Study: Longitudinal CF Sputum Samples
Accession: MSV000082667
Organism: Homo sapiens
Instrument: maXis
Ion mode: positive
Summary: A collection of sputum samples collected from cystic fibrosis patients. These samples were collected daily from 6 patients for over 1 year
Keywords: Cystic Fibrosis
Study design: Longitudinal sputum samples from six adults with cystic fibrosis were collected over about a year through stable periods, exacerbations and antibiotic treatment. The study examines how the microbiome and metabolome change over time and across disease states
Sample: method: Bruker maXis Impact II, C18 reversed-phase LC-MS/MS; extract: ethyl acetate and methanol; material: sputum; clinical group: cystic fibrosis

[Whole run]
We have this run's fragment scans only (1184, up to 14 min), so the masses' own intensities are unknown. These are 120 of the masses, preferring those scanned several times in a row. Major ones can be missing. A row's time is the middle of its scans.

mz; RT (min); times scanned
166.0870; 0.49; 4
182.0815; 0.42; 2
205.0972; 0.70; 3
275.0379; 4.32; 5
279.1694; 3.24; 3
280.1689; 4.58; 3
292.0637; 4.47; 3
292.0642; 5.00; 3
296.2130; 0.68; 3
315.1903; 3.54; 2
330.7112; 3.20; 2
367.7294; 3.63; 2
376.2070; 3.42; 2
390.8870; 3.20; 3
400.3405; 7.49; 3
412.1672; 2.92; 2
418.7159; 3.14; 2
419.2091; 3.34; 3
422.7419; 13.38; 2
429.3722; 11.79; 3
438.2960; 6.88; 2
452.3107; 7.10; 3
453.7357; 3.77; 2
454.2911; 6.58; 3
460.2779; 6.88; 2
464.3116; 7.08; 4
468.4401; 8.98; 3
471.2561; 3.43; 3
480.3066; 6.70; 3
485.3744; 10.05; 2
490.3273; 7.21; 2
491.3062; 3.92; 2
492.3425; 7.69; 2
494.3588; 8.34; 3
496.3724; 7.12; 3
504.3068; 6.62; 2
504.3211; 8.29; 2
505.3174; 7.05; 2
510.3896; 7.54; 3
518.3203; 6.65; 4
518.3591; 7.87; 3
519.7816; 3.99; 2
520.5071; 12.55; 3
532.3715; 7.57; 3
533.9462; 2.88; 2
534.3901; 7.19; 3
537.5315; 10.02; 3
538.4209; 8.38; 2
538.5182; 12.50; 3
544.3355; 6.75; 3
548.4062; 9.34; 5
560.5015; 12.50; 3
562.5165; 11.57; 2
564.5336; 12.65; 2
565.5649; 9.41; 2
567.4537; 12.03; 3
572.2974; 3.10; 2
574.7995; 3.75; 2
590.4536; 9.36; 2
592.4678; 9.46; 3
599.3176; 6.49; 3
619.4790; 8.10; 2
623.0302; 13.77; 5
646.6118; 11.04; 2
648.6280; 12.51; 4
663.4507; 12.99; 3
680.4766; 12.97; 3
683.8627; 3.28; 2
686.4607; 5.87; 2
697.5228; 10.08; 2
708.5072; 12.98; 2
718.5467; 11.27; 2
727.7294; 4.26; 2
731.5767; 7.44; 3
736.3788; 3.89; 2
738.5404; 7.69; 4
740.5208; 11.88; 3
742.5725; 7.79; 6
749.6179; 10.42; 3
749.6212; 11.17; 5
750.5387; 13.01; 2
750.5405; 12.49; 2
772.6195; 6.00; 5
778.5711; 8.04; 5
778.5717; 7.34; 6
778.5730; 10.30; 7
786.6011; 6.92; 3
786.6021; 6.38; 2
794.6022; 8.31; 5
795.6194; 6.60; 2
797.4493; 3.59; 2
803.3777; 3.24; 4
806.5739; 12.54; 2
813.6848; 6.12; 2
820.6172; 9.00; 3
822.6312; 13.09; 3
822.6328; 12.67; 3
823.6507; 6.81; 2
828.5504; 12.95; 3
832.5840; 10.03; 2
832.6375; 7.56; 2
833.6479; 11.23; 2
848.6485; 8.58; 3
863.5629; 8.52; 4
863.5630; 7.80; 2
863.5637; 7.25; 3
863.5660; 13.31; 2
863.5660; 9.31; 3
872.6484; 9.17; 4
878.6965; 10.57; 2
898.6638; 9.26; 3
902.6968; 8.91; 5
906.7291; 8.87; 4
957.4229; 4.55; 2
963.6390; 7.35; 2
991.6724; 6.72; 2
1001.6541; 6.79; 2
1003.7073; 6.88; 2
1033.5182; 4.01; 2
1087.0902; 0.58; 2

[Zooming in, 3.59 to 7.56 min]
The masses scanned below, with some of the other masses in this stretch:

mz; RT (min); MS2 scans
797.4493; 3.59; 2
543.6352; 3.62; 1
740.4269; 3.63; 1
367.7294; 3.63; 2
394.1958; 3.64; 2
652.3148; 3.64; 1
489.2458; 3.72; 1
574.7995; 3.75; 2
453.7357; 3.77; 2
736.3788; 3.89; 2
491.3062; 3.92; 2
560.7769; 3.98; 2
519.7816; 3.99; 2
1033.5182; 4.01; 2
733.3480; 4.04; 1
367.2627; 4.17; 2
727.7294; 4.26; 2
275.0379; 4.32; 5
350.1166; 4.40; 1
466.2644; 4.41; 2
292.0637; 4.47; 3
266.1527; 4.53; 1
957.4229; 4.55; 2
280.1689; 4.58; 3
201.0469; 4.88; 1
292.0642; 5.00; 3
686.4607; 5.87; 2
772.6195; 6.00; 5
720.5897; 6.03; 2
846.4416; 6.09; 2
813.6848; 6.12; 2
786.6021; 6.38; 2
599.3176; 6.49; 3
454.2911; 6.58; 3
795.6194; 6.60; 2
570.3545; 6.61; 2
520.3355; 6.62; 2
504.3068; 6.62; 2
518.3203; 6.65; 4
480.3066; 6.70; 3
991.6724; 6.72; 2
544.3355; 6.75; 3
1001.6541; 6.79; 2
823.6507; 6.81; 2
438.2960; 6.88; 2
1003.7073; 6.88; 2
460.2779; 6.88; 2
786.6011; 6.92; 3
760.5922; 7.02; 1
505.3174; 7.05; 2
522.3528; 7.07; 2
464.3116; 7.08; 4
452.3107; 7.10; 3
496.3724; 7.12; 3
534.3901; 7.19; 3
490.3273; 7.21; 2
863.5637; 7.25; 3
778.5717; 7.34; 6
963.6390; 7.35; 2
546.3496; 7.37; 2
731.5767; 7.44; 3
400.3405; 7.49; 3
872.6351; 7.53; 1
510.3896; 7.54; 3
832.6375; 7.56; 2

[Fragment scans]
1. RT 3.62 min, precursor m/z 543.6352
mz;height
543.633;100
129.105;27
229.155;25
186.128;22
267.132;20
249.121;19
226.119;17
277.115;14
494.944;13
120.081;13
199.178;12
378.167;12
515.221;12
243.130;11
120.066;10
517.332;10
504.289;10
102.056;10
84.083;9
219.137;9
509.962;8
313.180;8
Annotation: Low-mass fragments fit 120.081 C8H10N+, 120.066 C4H10NO3+. Often a marker: 120.081 (phenylalanine immonium); isomers are possible. Formula: undetermined. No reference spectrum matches.

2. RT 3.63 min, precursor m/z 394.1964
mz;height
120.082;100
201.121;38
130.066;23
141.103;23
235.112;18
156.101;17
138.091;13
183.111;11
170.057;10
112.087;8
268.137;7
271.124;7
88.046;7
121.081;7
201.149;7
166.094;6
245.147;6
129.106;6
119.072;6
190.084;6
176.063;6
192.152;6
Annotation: Ion formula probably C19H28N3O6+.

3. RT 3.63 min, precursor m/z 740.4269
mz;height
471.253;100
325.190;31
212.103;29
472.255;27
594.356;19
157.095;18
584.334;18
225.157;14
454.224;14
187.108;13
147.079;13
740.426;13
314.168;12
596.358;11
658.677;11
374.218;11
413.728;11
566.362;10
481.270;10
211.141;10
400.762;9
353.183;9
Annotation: Ion C33H58N9O10+, likely [M+H]+ of C33H57N9O10; structure open. This scan alone may not settle the call. (p = 0.80).
Assigned peaks:
- 740.426 = precursor
- 594.356 = C23H48N9O9+ loss of C10H10O
- 566.362 = C22H48N9O8+ loss of C11H10O2
- 481.270 = C25H39NO8+•
- 325.190 = C16H21N8+
- 212.103 = C9H14N3O3+
- 187.108 = C8H15N2O3+
- 147.079 = C8H9N3+•

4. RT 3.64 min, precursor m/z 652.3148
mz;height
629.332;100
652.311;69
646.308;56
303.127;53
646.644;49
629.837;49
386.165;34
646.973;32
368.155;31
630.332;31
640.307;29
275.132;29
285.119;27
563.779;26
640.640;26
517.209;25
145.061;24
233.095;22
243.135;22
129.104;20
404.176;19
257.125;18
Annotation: Low-mass fragments fit 145.061 C5H9N2O3+. Formula: undetermined. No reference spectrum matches.

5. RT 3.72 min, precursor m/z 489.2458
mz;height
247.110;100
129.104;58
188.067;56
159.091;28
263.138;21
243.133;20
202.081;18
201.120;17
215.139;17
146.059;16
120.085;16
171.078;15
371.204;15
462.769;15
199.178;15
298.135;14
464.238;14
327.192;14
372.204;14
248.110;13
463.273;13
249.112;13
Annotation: Low-mass fragments fit 159.091 C10H11N2+. Often a marker: 159.091 (tryptophan immonium); isomers are possible. Formula: undetermined. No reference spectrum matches.

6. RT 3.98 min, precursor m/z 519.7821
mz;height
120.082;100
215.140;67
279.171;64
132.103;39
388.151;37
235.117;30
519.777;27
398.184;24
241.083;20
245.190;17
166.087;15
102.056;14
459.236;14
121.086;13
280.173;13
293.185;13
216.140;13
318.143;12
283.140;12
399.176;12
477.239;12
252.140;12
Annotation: Low-mass fragments fit 166.087 C9H12NO2+, 102.056 C4H8NO2+. Formula: undetermined. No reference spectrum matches.

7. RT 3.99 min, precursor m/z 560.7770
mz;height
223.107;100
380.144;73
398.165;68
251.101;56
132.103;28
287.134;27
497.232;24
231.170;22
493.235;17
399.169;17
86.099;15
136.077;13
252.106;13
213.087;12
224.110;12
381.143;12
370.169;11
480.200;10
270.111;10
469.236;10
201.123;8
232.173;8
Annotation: Low-mass fragments fit 136.077 C8H10NO+, 132.103 C6H14NO2+. Formula: undetermined. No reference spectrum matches.

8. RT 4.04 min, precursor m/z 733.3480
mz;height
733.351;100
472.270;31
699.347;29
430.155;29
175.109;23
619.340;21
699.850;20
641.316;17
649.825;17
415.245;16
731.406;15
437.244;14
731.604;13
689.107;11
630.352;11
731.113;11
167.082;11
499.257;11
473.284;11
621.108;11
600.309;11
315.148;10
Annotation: Ion C36H50N6NaO9+, likely [M+Na]+ of C36H50N6O9; structure open. Another ion of the same compound would help confirm this. (p = 0.73).
Assigned peaks:
- 733.351 = precursor
- 600.309 = C35H42N3O6+
- 430.155 = C14H25N5NaO9+
- 175.109 = C10H16NaO+

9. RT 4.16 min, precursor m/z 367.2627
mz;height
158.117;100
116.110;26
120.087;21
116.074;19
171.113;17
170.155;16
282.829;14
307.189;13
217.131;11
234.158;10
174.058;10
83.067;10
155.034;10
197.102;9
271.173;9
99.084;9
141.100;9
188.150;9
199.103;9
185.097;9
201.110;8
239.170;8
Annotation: Low-mass fragments fit 155.034 C7H7O4+. Formula: undetermined. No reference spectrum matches.

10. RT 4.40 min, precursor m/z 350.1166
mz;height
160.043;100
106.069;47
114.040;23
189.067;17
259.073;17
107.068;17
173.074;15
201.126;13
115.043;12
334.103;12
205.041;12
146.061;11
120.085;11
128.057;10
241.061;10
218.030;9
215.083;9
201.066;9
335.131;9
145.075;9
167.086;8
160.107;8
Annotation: [M+H]+ of C16H19N3O4S; a weak lead is Ampicillin, CC1(C)SC2C(NC(=O)C(N)c3ccccc3)C(=O)N2C1C(=O)O or something close to it. (p = 0.58).
Assigned peaks:
- 259.073 = C13H11N2O4+ loss of C3H9NS
- 241.061 = C13H9N2O3+
- 215.083 = C12H11N2O2+ loss of C4H9NO2S
- 201.126 = C12H15N3+•
- 201.066 = C11H9N2O2+ loss of C5H11NO2S
- 189.067 = C10H9N2O2+ loss of C6H11NO2S
- 160.043 = C6H10NO2S+ loss of C10H10N2O2
- 120.085 = C5H14NS+
- 106.069 = C4H12NS+

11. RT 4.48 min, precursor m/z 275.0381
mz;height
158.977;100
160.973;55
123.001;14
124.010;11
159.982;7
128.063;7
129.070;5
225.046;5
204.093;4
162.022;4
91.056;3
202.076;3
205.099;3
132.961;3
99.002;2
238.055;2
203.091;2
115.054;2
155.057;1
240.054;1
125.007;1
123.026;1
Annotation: Ion formula probably C16H13Cl2+. (p = 0.65).
Assigned peaks:
- 225.046 = C15H10Cl+ loss of CH3Cl
- 158.977 = C7H5Cl2+ loss of C9H8
- 129.070 = C10H9+ loss of C6H4Cl2

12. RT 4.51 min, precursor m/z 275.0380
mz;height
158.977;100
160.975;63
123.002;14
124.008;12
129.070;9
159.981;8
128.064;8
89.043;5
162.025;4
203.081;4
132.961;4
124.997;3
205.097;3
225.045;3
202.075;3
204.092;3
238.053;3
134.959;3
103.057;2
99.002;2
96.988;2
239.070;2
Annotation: Ion formula probably C16H13Cl2+. Another ion of the same compound would help confirm this. (p = 0.59).
Assigned peaks:
- 158.977 = C7H5Cl2+ loss of C9H8
- 129.070 = C10H9+ loss of C6H4Cl2
- 124.008 = C7H5Cl+•

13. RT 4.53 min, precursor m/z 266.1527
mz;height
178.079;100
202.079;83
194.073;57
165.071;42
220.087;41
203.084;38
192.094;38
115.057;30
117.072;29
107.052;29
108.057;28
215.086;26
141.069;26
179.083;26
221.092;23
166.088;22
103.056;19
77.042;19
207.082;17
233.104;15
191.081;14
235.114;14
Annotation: Ion formula C18H20NO+; adduct and structure open.

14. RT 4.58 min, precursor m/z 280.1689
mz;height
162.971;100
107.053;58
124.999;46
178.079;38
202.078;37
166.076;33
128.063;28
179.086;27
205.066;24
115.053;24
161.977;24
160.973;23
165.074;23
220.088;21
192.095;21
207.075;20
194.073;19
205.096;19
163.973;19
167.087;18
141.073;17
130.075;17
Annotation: Ion formula C19H22NO+; adduct and structure open. Much of the strong signal is not assigned to this ion.

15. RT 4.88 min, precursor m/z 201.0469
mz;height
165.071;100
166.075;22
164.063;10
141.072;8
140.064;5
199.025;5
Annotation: Ion C10H11ClFO+, likely [M+H]+ of C10H10ClFO; structure open. (p = 0.80).
Assigned peaks:
- 165.071 = C10H10FO+ loss of HCl
- 141.072 = C8H10FO+ loss of C2HCl

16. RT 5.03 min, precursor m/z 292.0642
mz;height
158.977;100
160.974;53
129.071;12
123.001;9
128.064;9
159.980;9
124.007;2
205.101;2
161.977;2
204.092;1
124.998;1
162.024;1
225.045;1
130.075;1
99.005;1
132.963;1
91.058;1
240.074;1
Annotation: Ion formula C16H16Cl2N+; adduct and structure open. (p = 1.00). Class: Tetralins.
Assigned peaks:
- 158.977 = C7H5Cl2+ loss of C9H11N
- 123.001 = C7H4Cl+ loss of C9H12ClN

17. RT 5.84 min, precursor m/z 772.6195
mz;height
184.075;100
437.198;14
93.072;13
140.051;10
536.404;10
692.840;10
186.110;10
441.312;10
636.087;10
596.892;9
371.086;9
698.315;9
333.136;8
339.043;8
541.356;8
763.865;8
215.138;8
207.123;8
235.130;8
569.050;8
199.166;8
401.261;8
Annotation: [M+H]+ of PC O-36:2, C44H86NO7P (rule-based lipid annotation).
Assigned peaks:
- 441.312 = C25H46O4P+

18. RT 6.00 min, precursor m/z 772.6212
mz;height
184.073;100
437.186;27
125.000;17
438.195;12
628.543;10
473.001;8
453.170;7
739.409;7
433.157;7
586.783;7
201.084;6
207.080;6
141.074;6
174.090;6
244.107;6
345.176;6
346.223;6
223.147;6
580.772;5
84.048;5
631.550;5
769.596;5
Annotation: Lipid: PC O-36:2 (C44H86NO7P, [M+H]+).
Assigned peaks:
- 628.543 = C37H75NO4P+ loss of C7H12O3
- 223.147 = C10H24O3P+
- 207.080 = C15H11O+
- 125.000 = C2H6O4P+

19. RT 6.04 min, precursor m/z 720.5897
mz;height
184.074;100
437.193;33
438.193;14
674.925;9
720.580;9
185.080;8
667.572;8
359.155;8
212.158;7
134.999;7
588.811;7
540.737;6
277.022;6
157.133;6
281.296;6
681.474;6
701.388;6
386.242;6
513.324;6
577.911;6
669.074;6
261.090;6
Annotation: [M+H]+ of PC O-32:0, C40H82NO7P (rule-based lipid annotation).

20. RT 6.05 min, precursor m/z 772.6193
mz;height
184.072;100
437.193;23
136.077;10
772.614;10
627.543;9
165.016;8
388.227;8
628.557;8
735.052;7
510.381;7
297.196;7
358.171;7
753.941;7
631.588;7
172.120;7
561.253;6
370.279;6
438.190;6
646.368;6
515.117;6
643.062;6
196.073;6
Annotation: Level 3: PC O-36:2 | C44H86NO7P | [M+H]+.
Assigned peaks:
- 196.073 = C6H15NO4P+
- 136.077 = C8H10NO+

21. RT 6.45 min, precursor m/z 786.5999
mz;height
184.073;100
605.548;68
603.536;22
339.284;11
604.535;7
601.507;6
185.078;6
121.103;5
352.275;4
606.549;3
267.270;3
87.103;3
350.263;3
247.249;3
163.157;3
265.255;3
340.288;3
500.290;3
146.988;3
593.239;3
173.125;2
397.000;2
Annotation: Fragments are those of a phosphatidylcholine. Mass fits PC 36:2, C44H84NO8P, as [M+H]+.
Assigned peaks:
- 603.536 = C39H71O4+ loss of C5H14NO4P

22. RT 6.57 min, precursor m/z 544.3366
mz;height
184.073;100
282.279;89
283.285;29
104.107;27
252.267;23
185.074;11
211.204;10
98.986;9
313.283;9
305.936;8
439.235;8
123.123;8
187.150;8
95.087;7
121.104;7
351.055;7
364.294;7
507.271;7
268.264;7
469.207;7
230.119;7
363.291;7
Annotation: lysophosphatidylcholine; LPC 20:4; C28H50NO7P; [M+H]+.
Assigned peaks:
- 363.291 = C23H39O3+ loss of C5H12NO4P
- 282.279 = C18H36NO+
- 268.264 = C17H34NO+
- 230.119 = C14H16NO2+
- 104.107 = C5H14NO+

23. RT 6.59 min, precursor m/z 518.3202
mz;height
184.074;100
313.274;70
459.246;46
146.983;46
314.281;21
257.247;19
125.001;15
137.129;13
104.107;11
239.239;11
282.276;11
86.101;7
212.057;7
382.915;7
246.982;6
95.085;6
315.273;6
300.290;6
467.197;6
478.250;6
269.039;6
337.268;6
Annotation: Ion formula C24H50NNaO7P+; adduct and structure open. (p = 1.00). Class: Glycerophospholipids.
Assigned peaks:
- 313.274 = C19H37O3+
- 300.290 = C18H38NO2+
- 146.983 = C2H5NaO4P+
- 104.107 = C5H14NO+
- 95.085 = C7H11+

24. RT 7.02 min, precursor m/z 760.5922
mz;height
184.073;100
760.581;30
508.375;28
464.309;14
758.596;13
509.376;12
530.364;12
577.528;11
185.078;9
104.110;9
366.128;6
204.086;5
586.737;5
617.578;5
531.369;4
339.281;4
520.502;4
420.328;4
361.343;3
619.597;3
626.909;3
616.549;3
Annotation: A weak lead: SM 36:3;O3, C41H79N2O7P, [M+NH4]+. (p = 0.58).
Assigned peaks:
- 530.364 = C28H53NO6P+
- 508.375 = C26H55NO6P+

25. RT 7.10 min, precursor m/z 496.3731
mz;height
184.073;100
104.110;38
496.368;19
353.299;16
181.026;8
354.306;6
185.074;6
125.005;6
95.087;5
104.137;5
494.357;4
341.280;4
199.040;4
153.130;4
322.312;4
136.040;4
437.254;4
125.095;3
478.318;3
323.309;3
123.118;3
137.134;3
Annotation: Ion C25H55NO6P+, likely [M+H]+ of C25H54NO6P; structure open. (p = 0.91). Class: Glycerophospholipids.
Assigned peaks:
- 181.026 = C5H10O5P+
- 95.087 = C7H11+
Ranked candidates for C25H54NO6P [M+H]+:
- 0.22 1-O-hexadecyl-2-C-methyl-3-phosphatidylcholine, CCCCCCCCCCCCCCCCOCC(C)(O)COP(=O)([O-])OCC[N+](C)(C)C
- 0.05 1-O-Hexadecyl-2-O-methyl-rac-glycero-3-phosphocholine, CCCCCCCCCCCCCCCCOCC(COP(=O)([O-])OCC[N+](C)(C)C)OC
- 0.73 other

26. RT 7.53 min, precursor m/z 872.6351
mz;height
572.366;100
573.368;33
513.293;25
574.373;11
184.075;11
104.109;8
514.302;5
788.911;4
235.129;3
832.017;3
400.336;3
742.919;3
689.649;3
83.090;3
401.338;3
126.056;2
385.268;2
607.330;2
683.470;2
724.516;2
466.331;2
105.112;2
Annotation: Ion formula probably C48H91NO10P+.

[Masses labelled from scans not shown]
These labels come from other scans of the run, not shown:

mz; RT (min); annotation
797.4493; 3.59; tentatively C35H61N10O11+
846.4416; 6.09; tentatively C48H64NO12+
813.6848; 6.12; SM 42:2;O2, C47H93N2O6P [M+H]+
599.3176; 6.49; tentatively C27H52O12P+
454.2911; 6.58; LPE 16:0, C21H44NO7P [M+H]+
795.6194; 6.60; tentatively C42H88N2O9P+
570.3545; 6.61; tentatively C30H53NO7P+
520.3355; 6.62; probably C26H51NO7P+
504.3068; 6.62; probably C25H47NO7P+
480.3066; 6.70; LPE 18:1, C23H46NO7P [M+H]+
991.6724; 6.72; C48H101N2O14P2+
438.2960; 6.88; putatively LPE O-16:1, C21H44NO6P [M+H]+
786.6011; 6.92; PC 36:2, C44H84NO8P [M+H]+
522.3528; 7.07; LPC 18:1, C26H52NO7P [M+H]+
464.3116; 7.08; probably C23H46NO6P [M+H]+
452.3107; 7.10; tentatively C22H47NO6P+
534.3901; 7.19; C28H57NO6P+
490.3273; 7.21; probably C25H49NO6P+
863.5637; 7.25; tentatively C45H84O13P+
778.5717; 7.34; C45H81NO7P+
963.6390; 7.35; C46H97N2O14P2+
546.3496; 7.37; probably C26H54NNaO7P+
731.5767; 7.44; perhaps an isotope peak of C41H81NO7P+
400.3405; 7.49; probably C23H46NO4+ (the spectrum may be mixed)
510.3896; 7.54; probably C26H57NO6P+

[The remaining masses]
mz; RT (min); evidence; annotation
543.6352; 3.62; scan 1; unlabelled
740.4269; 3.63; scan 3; probably C33H57N9O10 [M+H]+
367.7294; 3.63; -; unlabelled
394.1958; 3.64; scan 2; tentatively C19H28N3O6+
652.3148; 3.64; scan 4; unlabelled
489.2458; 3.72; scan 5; unlabelled
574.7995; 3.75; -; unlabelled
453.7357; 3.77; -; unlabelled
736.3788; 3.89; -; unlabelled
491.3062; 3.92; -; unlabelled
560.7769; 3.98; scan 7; unlabelled
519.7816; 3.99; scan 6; unlabelled
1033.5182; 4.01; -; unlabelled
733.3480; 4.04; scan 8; probably C36H50N6O9 [M+Na]+
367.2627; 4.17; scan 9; unlabelled
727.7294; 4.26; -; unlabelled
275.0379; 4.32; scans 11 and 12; tentatively C16H13Cl2+
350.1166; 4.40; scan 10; tentatively Ampicillin or an isomer, C16H19N3O4S [M+H]+
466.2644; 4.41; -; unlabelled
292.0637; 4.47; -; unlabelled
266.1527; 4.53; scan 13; probably C18H20NO+
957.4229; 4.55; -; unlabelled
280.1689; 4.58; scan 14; probably C19H22NO+ (the spectrum may be mixed)
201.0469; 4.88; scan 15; probably C10H10ClFO [M+H]+
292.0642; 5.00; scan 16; C16H16Cl2N+
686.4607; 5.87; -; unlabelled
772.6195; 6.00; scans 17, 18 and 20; PC O-36:2, C44H86NO7P [M+H]+
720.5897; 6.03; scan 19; PC O-32:0, C40H82NO7P [M+H]+
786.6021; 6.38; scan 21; PC 36:2, C44H84NO8P [M+H]+
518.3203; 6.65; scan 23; C24H50NNaO7P+
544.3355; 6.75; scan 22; LPC 20:4, C28H50NO7P [M+H]+
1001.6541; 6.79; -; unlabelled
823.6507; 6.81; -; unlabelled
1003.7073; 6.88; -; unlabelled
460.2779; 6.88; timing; probably [M+Na]+ of the molecule that gives 438.2960 (putatively LPE O-16:1)
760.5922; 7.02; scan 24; tentatively SM 36:3;O3, C41H79N2O7P [M+NH4]+
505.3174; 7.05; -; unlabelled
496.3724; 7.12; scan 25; probably C25H54NO6P [M+H]+
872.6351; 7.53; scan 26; tentatively C48H91NO10P+
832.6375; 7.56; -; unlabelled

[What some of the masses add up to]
- At 6.88 min, 2 masses probably come from one molecule, putatively LPE O-16:1 (C21H44NO6P): 438.2960 [M+H]+ and 460.2779 [M+Na]+.